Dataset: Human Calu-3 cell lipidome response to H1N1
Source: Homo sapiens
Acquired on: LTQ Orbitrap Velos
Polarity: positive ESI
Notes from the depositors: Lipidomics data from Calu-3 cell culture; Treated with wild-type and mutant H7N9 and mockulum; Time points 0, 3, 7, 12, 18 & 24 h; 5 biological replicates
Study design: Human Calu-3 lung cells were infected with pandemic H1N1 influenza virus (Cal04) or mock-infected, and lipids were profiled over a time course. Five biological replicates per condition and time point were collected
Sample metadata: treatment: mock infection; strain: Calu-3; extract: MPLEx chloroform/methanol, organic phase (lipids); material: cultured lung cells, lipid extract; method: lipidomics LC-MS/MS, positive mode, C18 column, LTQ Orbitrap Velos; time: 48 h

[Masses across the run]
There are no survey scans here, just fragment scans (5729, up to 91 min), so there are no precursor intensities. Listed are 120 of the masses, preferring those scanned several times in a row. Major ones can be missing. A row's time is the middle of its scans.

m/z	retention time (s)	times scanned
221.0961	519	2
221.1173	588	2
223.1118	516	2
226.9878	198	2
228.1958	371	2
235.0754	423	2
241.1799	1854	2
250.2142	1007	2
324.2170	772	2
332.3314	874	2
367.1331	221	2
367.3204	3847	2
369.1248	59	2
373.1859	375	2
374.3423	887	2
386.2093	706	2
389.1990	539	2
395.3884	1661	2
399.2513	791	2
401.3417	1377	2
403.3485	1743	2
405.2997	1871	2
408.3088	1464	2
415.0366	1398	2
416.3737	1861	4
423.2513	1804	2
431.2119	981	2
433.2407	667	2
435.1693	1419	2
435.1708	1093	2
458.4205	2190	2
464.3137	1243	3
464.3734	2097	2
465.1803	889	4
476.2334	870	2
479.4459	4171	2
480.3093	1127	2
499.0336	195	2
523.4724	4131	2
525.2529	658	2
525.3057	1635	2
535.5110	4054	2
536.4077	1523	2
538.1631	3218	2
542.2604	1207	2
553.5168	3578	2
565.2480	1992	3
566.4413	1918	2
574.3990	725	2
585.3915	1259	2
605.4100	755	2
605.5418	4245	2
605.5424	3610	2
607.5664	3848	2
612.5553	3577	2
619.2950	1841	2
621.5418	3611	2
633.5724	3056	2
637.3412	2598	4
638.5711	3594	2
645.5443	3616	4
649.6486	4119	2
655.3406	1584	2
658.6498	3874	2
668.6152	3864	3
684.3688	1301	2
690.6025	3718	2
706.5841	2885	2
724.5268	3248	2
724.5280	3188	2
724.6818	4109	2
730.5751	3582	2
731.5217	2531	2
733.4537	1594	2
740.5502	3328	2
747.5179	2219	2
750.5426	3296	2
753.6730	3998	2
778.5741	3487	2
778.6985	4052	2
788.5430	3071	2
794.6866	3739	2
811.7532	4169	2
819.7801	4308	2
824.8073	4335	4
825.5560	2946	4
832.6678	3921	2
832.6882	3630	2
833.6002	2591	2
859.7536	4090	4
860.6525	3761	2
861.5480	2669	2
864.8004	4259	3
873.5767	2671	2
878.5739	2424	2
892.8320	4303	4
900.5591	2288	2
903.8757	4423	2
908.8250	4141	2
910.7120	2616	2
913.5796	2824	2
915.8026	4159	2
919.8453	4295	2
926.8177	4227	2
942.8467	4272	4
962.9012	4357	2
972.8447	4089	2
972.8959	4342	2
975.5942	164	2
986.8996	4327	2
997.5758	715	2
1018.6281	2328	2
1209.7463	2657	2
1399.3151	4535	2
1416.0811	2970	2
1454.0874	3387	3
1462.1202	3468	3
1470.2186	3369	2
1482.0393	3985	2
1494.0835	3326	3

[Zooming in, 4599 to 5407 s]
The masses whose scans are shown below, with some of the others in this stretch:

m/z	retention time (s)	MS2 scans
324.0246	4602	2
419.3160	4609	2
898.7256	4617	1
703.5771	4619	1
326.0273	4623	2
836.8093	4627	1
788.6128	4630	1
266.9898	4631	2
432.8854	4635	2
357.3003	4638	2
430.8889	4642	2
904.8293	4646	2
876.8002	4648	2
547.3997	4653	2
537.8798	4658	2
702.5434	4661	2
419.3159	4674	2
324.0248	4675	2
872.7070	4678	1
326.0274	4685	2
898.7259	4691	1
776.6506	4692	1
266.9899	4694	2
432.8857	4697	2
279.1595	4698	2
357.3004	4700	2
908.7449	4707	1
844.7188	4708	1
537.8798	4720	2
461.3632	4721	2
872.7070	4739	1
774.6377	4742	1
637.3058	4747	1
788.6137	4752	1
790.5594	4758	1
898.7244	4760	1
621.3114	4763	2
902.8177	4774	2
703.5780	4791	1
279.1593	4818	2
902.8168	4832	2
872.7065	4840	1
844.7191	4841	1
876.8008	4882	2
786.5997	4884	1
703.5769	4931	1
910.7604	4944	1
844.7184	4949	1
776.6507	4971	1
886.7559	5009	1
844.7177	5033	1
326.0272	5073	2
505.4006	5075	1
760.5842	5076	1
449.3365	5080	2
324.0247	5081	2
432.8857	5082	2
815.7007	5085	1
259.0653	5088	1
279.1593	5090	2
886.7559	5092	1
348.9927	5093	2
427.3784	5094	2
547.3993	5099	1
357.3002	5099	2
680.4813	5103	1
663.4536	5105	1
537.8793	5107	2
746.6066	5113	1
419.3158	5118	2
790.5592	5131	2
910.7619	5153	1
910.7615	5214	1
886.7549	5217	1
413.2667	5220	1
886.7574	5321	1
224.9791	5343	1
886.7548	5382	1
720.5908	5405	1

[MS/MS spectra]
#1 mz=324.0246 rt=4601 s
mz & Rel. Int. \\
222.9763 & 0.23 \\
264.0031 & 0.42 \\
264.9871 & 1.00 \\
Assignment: Precursor loses C2H4O2 to 264.0031. Tentative formulas, best first: C8H16KNO8P+ 0.45.

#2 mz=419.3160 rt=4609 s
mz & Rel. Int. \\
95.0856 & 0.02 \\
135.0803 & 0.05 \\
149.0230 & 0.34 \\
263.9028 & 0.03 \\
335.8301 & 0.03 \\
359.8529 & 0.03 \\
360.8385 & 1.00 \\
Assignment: C26H43O4+; most likely C26H42O4 as [M+H]+. No structure assigned. Much of the strong signal is not assigned to this ion.

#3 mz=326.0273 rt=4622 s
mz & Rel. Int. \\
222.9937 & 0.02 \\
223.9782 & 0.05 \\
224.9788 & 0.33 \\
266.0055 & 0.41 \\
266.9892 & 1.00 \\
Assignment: Reads as inorganic or metal-containing ion. This scan alone may not settle the call.

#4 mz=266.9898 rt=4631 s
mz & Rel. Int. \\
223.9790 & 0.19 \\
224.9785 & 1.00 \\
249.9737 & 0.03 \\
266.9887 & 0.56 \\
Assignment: Reads as inorganic or metal-containing ion.

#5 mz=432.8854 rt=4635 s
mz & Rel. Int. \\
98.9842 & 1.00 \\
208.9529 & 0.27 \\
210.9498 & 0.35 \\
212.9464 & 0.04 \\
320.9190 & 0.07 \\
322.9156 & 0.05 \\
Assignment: Reads as inorganic or metal-containing ion.

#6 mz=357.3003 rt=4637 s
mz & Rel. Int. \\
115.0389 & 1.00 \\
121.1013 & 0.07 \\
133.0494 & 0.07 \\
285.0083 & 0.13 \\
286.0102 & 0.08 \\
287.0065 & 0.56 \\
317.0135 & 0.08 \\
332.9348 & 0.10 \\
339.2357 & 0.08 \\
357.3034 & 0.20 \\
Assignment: C21H41O4+; most likely C21H40O4 as [M+H]+. No structure assigned. Likely class: Fatty Acyls.
Possible structures for C21H40O4 [M+H]+ (probability): 5-hexadecoxy-5-oxopentanoic acid, CCCCCCCCCCCCCCCCOC(=O)CCCC(=O)O: 0.13 | bis(2-ethylhexyl) pentanedioate, CCCCC(CC)COC(=O)CCCC(=O)OCC(CC)CCCC: 0.07 | none of these: 0.80
Peak assignments: 115.0389: C5H7O3+ | 121.1013: C9H13+ | 133.0494: C5H9O4+ | 357.3034: C21H41O4+ precursor

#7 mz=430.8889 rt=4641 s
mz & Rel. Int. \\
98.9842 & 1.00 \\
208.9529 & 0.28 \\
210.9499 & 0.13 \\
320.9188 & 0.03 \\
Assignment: Reads as inorganic or metal-containing ion.

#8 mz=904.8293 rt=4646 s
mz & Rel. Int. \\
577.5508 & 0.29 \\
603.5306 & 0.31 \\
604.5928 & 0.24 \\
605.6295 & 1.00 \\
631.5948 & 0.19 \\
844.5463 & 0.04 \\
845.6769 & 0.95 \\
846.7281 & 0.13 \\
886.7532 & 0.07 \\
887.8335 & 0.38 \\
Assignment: Ion formula C57H110NO6+; adduct and structure open. This scan alone may not settle the call.

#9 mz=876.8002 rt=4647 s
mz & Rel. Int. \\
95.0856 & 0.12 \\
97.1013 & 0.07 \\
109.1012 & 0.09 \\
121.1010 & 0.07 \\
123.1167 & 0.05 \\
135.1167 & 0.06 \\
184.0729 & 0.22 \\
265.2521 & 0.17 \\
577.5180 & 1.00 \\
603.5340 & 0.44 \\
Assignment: Lipid: TG 52:2 (C55H102O6, [M+NH4]+).
Peak assignments: 95.0856: C7H11+ | 97.1013: C7H13+ | 109.1012: C8H13+ | 121.1010: C9H13+ | 123.1167: C9H15+ | 135.1167: C10H15+ | 265.2521: C18H33O+ | 577.5180: C37H69O4+ | 603.5340: C39H71O4+

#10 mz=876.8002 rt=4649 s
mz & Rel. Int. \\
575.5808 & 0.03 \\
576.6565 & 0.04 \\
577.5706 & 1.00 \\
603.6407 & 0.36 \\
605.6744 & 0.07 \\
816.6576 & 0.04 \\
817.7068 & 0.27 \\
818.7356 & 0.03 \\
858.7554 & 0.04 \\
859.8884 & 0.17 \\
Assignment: Ion formula C55H106NO6+; adduct and structure open. This scan alone may not settle the call. Much of the strong signal is not assigned to this ion.

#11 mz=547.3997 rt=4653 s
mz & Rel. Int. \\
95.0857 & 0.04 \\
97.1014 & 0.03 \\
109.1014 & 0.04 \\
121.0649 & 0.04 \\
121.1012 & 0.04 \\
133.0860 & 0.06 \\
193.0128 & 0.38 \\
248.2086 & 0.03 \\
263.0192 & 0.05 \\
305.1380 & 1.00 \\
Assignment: C33H55O6+; most likely C33H54O6 as [M+H]+. No structure assigned. Likely class: Benzene and substituted derivatives.
Possible structures for C33H54O6 [M+H]+ (probability): Tris(2-ethylhexyl)trimellitate, CCCCC(CC)COC(=O)c1ccc(C(=O)OCC(CC)CCCC)c(C(=O)OCC(CC)CCCC)c1: 0.25 | trioctyl benzene-1,2,4-tricarboxylate, CCCCCCCCOC(=O)c1ccc(C(=O)OCCCCCCCC)c(C(=O)OCCCCCCCC)c1: 0.19 | tris(6-methylheptyl) benzene-1,2,4-tricarboxylate, CC(C)CCCCCOC(=O)c1ccc(C(=O)OCCCCCC(C)C)c(C(=O)OCCCCCC(C)C)c1: 0.05 | none of these: 0.51
Peak assignments: 95.0857: C7H11+ | 109.1014: C8H13+ | 193.0128: C9H5O5+ | 305.1380: C17H21O5+

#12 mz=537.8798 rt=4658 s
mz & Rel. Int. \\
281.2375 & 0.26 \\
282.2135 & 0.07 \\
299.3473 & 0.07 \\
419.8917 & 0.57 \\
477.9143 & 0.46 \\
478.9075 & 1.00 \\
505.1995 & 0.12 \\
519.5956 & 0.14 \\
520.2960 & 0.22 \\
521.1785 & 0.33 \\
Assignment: Reads as inorganic or metal-containing ion. This scan alone may not settle the call.

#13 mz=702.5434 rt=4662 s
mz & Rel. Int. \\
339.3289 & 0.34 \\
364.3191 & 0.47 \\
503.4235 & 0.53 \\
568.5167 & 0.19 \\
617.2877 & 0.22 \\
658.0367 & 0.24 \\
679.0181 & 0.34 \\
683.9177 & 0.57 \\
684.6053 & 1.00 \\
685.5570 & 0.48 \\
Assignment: Ion formula probably C39H77NO7P+.

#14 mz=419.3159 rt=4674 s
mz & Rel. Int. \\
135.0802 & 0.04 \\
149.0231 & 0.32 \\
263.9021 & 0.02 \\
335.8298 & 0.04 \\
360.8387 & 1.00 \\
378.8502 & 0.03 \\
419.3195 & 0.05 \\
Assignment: C26H43O4+; most likely C26H42O4 as [M+H]+. No structure assigned. Much of the strong signal is not assigned to this ion.

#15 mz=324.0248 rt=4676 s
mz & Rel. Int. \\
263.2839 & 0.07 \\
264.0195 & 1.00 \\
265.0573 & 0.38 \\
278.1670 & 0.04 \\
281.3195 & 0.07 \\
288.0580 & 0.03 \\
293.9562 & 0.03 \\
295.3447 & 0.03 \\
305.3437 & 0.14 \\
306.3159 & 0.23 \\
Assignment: Reads as inorganic or metal-containing ion. This scan alone may not settle the call.

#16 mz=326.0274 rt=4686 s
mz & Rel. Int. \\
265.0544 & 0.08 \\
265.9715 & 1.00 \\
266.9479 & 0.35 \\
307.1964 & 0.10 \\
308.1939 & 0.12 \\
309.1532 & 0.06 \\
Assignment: Reads as inorganic or metal-containing ion.

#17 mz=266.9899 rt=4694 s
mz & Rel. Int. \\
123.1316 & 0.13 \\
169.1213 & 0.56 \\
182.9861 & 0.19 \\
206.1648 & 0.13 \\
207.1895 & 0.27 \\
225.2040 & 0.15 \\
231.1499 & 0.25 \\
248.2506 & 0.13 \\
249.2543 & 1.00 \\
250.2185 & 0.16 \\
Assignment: Reads as inorganic or metal-containing ion. This scan alone may not settle the call.

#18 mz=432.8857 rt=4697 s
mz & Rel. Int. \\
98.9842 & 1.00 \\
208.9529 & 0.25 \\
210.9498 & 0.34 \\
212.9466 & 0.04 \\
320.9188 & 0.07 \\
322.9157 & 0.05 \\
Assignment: Reads as inorganic or metal-containing ion.

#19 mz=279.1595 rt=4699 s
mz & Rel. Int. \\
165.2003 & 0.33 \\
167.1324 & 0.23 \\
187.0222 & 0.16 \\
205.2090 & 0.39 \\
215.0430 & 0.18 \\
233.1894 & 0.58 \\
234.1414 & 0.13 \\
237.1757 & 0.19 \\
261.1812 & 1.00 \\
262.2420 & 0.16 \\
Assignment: Ion formula C16H23O4+; adduct and structure open. This scan alone may not settle the call.

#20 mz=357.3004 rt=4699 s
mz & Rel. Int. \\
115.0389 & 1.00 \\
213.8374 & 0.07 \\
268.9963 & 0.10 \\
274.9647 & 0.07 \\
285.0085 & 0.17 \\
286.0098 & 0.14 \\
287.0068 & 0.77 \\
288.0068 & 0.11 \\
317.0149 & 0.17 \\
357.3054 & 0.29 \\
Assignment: C21H41O4+; most likely C21H40O4 as [M+H]+. No structure assigned.

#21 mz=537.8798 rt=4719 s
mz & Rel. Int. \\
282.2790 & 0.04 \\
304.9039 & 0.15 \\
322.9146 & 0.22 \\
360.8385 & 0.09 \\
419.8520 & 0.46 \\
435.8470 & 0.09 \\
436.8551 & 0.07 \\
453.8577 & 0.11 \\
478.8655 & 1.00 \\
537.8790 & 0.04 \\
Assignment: Reads as inorganic or metal-containing ion.

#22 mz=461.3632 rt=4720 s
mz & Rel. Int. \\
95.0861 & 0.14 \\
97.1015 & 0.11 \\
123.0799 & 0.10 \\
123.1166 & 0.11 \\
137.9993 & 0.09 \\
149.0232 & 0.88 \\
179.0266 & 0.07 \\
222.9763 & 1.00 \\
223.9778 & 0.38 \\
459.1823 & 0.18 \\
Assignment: Ion formula probably C29H49O4+. This scan alone may not settle the call.

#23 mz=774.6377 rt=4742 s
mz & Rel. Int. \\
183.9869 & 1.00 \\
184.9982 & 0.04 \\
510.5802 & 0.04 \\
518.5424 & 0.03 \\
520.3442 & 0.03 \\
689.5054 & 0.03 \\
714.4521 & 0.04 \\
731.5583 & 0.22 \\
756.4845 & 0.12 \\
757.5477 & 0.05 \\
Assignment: Ion formula probably C44H89NO7P+.

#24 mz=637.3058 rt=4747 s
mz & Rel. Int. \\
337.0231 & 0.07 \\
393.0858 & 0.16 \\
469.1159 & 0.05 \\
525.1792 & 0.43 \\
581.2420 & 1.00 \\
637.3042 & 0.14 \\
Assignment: Precursor loses C4H8 to 581.2420. Tentative formulas, best first: C28H46N4NaO11+ 0.09.

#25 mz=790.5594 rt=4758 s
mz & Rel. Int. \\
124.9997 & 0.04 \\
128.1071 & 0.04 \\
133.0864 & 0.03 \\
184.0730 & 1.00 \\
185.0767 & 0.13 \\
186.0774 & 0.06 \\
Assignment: C42H81NO10P+; most likely C42H80NO10P as [M+H]+. No structure assigned. Likely class: Glycerophospholipids.
Peak assignments: 124.9997: C2H6O4P+ | 184.0730: C5H15NO4P+

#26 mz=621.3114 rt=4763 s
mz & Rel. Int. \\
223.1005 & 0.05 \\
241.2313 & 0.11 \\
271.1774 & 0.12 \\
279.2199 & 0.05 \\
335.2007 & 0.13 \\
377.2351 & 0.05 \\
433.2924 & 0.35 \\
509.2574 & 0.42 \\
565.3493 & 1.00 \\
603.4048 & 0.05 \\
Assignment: Ion formula C33H51O7P2+; adduct and structure open. This scan alone may not settle the call.

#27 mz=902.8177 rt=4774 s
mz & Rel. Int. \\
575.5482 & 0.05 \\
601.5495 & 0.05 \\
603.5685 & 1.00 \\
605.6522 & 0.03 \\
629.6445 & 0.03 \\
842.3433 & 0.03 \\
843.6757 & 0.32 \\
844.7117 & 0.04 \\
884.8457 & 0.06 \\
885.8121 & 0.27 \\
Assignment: Ion formula C57H108NO6+; adduct and structure open.
Peak assignments: 603.5685: C40H75O3+ | 885.8121: C57H107NO5+•

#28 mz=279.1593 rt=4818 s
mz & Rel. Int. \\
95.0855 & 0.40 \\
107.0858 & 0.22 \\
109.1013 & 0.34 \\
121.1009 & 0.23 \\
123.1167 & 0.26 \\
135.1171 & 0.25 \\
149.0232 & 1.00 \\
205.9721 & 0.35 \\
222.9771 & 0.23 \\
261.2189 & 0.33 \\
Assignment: Ion formula C16H23O4+; adduct and structure open. Likely class: Benzene and substituted derivatives.
Possible structures for C16H22O4 [M+H]+ (probability): Dibutyl phthalate, CCCCOC(=O)c1ccccc1C(=O)OCCCC: 0.07 | Octyl hydrogen phthalate, CCCCCCCCOC(=O)c1ccccc1C(=O)O: 0.03 | none of these: 0.90
Peak assignments: 95.0855: C7H11+ | 107.0858: C8H11+ | 109.1013: C8H13+ | 121.1009: C9H13+ | 123.1167: C9H15+ | 135.1171: C10H15+ | 149.0232: C8H5O3+

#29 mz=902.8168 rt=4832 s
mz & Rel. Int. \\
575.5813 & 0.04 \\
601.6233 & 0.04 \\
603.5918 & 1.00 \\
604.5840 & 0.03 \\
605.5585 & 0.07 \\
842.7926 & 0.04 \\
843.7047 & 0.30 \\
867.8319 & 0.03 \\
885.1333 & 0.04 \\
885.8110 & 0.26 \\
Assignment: Ion formula C57H108NO6+; adduct and structure open.

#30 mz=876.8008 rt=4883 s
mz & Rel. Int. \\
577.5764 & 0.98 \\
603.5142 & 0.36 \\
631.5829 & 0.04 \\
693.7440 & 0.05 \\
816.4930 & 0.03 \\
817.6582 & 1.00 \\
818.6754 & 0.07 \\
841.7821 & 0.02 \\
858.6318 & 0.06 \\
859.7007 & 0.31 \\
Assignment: Ion formula probably C55H106NO6+. Much of the strong signal is not assigned to this ion.

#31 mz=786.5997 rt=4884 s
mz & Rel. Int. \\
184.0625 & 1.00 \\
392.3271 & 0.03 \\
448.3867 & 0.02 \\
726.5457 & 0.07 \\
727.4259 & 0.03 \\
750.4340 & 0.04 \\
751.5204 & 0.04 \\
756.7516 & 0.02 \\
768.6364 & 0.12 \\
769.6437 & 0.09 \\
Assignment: Ion formula probably C44H85NO8P+. Much of the strong signal is not assigned to this ion.

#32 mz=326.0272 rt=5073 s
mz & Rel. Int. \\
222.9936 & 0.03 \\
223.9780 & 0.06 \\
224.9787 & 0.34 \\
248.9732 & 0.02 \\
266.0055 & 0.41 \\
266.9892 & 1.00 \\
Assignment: Reads as inorganic or metal-containing ion. This scan alone may not settle the call.

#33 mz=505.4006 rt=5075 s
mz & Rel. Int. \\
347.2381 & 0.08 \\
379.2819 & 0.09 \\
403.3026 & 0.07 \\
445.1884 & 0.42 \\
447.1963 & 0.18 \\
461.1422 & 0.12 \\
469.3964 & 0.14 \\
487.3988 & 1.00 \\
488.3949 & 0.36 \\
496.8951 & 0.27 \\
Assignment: Ion formula probably C30H53N2O4+. This scan alone may not settle the call.

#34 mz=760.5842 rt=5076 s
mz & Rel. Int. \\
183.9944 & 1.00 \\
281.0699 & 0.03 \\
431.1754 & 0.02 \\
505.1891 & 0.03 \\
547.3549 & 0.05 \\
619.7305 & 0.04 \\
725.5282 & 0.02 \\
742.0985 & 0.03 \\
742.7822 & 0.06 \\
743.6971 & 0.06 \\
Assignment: Tentatively the lipid PC 34:1 (C42H82NO8P, [M+H]+). This scan alone may not settle the call.

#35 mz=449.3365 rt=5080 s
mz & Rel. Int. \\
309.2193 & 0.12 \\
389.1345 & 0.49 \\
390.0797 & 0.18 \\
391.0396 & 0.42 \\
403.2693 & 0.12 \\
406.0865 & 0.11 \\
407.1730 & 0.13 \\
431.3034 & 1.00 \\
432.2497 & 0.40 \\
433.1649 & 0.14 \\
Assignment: Ion formula probably C26H45N2O4+. This scan alone may not settle the call.

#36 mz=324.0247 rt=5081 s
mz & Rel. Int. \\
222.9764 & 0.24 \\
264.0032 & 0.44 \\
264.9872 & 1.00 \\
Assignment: Precursor loses C2H4O2 to 264.0032. Tentative formulas, best first: C8H16KNO8P+ 0.33.

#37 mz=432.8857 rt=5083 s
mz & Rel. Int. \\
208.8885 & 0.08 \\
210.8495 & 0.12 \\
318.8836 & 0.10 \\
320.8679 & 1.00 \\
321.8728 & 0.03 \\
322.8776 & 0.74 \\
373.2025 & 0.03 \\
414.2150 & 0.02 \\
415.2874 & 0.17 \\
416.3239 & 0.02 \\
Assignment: Reads as inorganic or metal-containing ion. This scan alone may not settle the call.

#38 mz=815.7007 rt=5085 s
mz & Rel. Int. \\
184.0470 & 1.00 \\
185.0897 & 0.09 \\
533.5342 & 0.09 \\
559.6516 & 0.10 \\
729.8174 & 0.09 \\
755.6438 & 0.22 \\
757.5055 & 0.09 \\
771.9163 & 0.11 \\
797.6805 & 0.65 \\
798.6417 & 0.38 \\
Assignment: Ion formula probably C47H96N2O6P+.

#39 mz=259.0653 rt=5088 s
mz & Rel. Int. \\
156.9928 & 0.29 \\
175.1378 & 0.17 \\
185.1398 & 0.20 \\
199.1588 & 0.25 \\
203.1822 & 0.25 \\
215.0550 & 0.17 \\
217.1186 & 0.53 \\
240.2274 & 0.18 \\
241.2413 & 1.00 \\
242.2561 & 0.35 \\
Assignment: Unknown.

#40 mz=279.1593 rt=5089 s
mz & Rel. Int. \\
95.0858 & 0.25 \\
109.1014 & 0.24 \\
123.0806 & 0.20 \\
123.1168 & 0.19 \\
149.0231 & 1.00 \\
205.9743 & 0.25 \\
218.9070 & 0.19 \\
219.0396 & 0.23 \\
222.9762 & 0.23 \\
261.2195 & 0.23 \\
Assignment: C16H23O4+; most likely C16H22O4 as [M+H]+. No structure assigned. Likely class: Benzene and substituted derivatives.
Possible structures for C16H22O4 [M+H]+ (probability): Dibutyl phthalate, CCCCOC(=O)c1ccccc1C(=O)OCCCC: 0.09 | Octyl hydrogen phthalate, CCCCCCCCOC(=O)c1ccccc1C(=O)O: 0.03 | none of these: 0.88
Peak assignments: 95.0858: C7H11+ | 109.1014: C8H13+ | 123.0806: C8H11O+ | 123.1168: C9H15+ | 149.0231: C8H5O3+

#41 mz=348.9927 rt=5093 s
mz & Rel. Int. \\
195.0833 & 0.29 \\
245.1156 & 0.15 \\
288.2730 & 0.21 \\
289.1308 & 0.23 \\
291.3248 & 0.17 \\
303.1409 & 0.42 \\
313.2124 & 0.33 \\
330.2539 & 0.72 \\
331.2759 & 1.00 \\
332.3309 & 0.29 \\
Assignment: Reads as inorganic or metal-containing ion. This scan alone may not settle the call.

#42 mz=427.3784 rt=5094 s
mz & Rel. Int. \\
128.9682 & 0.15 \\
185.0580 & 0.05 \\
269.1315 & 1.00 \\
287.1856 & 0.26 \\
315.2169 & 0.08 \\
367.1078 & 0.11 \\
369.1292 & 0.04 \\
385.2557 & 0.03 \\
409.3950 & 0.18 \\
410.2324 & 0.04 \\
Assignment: Ion formula C26H51O4+; adduct and structure open. This scan alone may not settle the call. Much of the strong signal is not assigned to this ion.

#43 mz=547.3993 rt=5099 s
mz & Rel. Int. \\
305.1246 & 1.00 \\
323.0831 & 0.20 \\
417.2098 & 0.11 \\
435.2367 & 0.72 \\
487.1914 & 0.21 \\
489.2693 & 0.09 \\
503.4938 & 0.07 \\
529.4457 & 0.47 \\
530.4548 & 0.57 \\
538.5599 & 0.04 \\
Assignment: Ion formula C33H55O6+; adduct and structure open. This scan alone may not settle the call. Much of the strong signal is not assigned to this ion.

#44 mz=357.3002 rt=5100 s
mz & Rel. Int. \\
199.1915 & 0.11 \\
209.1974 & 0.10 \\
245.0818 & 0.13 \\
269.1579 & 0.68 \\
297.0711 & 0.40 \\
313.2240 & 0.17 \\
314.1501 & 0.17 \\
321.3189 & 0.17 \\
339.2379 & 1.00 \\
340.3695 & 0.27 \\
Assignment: Ion formula probably C21H41O4+. This scan alone may not settle the call.

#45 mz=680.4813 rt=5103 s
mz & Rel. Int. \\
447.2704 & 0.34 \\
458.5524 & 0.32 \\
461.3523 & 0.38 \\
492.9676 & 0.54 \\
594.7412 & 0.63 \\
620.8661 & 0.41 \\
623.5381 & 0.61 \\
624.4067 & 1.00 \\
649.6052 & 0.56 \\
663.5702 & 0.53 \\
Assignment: Ion formula probably C42H67NO4P+. Another ion of the same compound would help confirm this.

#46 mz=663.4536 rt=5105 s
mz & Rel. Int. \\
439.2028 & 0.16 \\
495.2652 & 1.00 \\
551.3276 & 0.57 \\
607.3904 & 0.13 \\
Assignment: [M+H]+ of C42H63O4P, probably Tris(2,4-di-tert-butylphenyl)phosphate, CC(C)(C)c1ccc(OP(=O)(Oc2ccc(C(C)(C)C)cc2C(C)(C)C)Oc2ccc(C(C)(C)C)cc2C(C)(C)C)c(C(C)(C)C)c1. Likely class: Organic phosphoric acids and derivatives.
Possible structures for C42H63O4P [M+H]+ (probability): Tris(2,4-di-tert-butylphenyl)phosphate, CC(C)(C)c1ccc(OP(=O)(Oc2ccc(C(C)(C)C)cc2C(C)(C)C)Oc2ccc(C(C)(C)C)cc2C(C)(C)C)c(C(C)(C)C)c1: 0.80 | tris(3,5-ditert-butylphenyl) phosphate, CC(C)(C)c1cc(OP(=O)(Oc2cc(C(C)(C)C)cc(C(C)(C)C)c2)Oc2cc(C(C)(C)C)cc(C(C)(C)C)c2)cc(C(C)(C)C)c1: 0.04 | none of these: 0.16
Peak assignments: 439.2028: C26H32O4P+ | 495.2652: C30H40O4P+ | 551.3276: C34H48O4P+ | 607.3904: C38H56O4P+ loss of C4H8

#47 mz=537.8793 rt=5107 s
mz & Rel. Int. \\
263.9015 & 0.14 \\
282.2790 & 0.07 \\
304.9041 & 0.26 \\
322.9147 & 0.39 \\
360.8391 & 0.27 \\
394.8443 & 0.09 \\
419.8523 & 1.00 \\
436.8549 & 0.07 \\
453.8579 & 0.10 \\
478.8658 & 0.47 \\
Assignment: Reads as inorganic or metal-containing ion.

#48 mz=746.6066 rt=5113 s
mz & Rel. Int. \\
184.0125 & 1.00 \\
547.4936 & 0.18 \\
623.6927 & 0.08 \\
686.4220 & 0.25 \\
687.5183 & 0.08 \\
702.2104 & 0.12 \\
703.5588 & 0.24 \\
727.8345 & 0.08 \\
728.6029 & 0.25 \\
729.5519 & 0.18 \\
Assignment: Ion formula probably C42H85NO7P+.

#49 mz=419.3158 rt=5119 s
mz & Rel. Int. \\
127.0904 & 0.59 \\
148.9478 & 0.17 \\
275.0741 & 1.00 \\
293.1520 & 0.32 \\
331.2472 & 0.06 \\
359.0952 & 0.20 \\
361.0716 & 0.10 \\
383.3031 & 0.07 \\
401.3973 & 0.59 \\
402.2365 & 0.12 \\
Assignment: Ion formula probably C26H43O4+. This scan alone may not settle the call. Much of the strong signal is not assigned to this ion.

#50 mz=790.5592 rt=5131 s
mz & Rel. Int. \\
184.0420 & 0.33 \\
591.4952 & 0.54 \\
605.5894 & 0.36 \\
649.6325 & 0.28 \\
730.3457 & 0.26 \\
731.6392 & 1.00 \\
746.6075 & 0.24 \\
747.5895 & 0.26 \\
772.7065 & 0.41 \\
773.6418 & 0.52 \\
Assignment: Ion formula probably C42H81NO10P+.

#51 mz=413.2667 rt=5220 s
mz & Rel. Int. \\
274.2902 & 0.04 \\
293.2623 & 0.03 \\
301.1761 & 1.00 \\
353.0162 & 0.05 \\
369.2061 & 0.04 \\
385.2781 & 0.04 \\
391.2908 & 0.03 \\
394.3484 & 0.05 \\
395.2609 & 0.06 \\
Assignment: Ion formula probably C24H38NaO4+.
Peak assignments: 301.1761: C17H26NaO3+

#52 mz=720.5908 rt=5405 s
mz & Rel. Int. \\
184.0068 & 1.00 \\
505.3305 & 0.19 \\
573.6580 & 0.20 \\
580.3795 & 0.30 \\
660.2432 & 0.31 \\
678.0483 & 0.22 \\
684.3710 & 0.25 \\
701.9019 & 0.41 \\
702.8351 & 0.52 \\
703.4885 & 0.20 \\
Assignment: Ion formula probably C40H83NO7P+.

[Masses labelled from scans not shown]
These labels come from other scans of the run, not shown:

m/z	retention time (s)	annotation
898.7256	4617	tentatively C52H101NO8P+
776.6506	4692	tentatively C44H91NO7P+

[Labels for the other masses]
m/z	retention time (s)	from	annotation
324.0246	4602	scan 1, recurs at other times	unknown (perhaps background, or a peak's tail)
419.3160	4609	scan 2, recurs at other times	probably C26H42O4 [M+H]+ (the spectrum may be mixed) (perhaps background, or a peak's tail)
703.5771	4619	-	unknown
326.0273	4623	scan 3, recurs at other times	probably an inorganic or metal-containing ion (perhaps background, or a peak's tail)
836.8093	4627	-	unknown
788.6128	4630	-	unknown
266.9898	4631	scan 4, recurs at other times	probably an inorganic or metal-containing ion (perhaps background, or a peak's tail)
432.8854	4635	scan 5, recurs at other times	probably an inorganic or metal-containing ion (perhaps background, or a peak's tail)
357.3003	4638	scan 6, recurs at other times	probably C21H40O4 [M+H]+ (perhaps background, or a peak's tail)
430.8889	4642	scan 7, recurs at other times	probably an inorganic or metal-containing ion (perhaps background, or a peak's tail)
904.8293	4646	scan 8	probably C57H110NO6+
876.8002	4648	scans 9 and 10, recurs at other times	TG 52:2, C55H102O6 [M+NH4]+ (perhaps background, or a peak's tail)
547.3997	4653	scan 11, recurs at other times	probably C33H54O6 [M+H]+ (perhaps background, or a peak's tail)
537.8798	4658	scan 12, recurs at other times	probably an inorganic or metal-containing ion (perhaps background, or a peak's tail)
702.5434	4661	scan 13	tentatively C39H77NO7P+
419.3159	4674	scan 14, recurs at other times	probably C26H42O4 [M+H]+ (the spectrum may be mixed) (perhaps background, or a peak's tail)
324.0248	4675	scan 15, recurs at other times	probably an inorganic or metal-containing ion (perhaps background, or a peak's tail)
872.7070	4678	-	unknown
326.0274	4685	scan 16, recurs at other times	probably an inorganic or metal-containing ion (perhaps background, or a peak's tail)
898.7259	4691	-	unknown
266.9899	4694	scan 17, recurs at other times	probably an inorganic or metal-containing ion (perhaps background, or a peak's tail)
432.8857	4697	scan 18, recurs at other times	probably an inorganic or metal-containing ion (perhaps background, or a peak's tail)
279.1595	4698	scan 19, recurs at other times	probably C16H23O4+ (perhaps background, or a peak's tail)
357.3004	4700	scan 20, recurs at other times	probably C21H40O4 [M+H]+ (perhaps background, or a peak's tail)
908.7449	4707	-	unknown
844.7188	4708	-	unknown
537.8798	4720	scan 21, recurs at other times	probably an inorganic or metal-containing ion (perhaps background, or a peak's tail)
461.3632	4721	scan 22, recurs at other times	tentatively C29H49O4+ (perhaps background, or a peak's tail)
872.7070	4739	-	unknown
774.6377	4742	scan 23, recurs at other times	tentatively C44H89NO7P+ (perhaps background, or a peak's tail)
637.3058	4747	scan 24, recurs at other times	unknown (perhaps background, or a peak's tail)
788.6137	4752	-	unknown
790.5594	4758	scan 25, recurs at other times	probably C42H80NO10P [M+H]+ (perhaps background, or a peak's tail)
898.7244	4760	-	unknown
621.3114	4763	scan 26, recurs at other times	probably C33H51O7P2+ (perhaps background, or a peak's tail)
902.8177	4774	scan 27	C57H108NO6+
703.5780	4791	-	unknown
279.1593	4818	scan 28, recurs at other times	C16H23O4+ (perhaps background, or a peak's tail)
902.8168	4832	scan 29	probably C57H108NO6+
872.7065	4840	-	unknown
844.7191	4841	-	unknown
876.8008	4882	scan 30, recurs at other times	tentatively C55H106NO6+ (the spectrum may be mixed) (perhaps background, or a peak's tail)
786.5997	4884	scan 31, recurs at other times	tentatively C44H85NO8P+ (the spectrum may be mixed) (perhaps background, or a peak's tail)
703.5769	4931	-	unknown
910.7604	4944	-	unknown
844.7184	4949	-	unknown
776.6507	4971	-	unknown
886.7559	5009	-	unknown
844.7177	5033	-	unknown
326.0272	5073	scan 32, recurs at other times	probably an inorganic or metal-containing ion (perhaps background, or a peak's tail)
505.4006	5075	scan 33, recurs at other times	tentatively C30H53N2O4+ (perhaps background, or a peak's tail)
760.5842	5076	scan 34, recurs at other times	tentatively PC 34:1, C42H82NO8P [M+H]+ (perhaps background, or a peak's tail)
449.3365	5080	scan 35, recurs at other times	tentatively C26H45N2O4+ (perhaps background, or a peak's tail)
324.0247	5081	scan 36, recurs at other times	unknown (perhaps background, or a peak's tail)
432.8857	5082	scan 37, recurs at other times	probably an inorganic or metal-containing ion (perhaps background, or a peak's tail)
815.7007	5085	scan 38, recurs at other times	tentatively C47H96N2O6P+ (perhaps background, or a peak's tail)
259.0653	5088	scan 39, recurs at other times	unknown (perhaps background, or a peak's tail)
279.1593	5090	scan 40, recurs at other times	probably C16H22O4 [M+H]+ (perhaps background, or a peak's tail)
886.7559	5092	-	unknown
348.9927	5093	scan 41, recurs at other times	probably an inorganic or metal-containing ion (perhaps background, or a peak's tail)
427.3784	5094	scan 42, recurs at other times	probably C26H51O4+ (the spectrum may be mixed) (perhaps background, or a peak's tail)
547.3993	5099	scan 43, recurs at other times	probably C33H55O6+ (the spectrum may be mixed) (perhaps background, or a peak's tail)
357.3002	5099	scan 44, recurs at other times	tentatively C21H41O4+ (perhaps background, or a peak's tail)
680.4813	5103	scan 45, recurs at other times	tentatively C42H67NO4P+ (perhaps background, or a peak's tail)
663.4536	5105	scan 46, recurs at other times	likely Tris(2,4-di-tert-butylphenyl)phosphate, C42H63O4P [M+H]+, usually a lab contaminant (perhaps background, or a peak's tail)
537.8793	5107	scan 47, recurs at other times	probably an inorganic or metal-containing ion (perhaps background, or a peak's tail)
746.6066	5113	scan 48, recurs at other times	tentatively C42H85NO7P+ (perhaps background, or a peak's tail)
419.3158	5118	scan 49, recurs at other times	tentatively C26H43O4+ (the spectrum may be mixed) (perhaps background, or a peak's tail)
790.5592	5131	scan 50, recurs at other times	tentatively C42H81NO10P+ (perhaps background, or a peak's tail)
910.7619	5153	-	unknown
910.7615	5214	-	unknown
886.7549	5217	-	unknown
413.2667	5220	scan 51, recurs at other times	tentatively C24H38NaO4+ (perhaps background, or a peak's tail)
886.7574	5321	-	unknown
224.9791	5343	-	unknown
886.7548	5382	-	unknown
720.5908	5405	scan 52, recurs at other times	tentatively C40H83NO7P+ (perhaps background, or a peak's tail)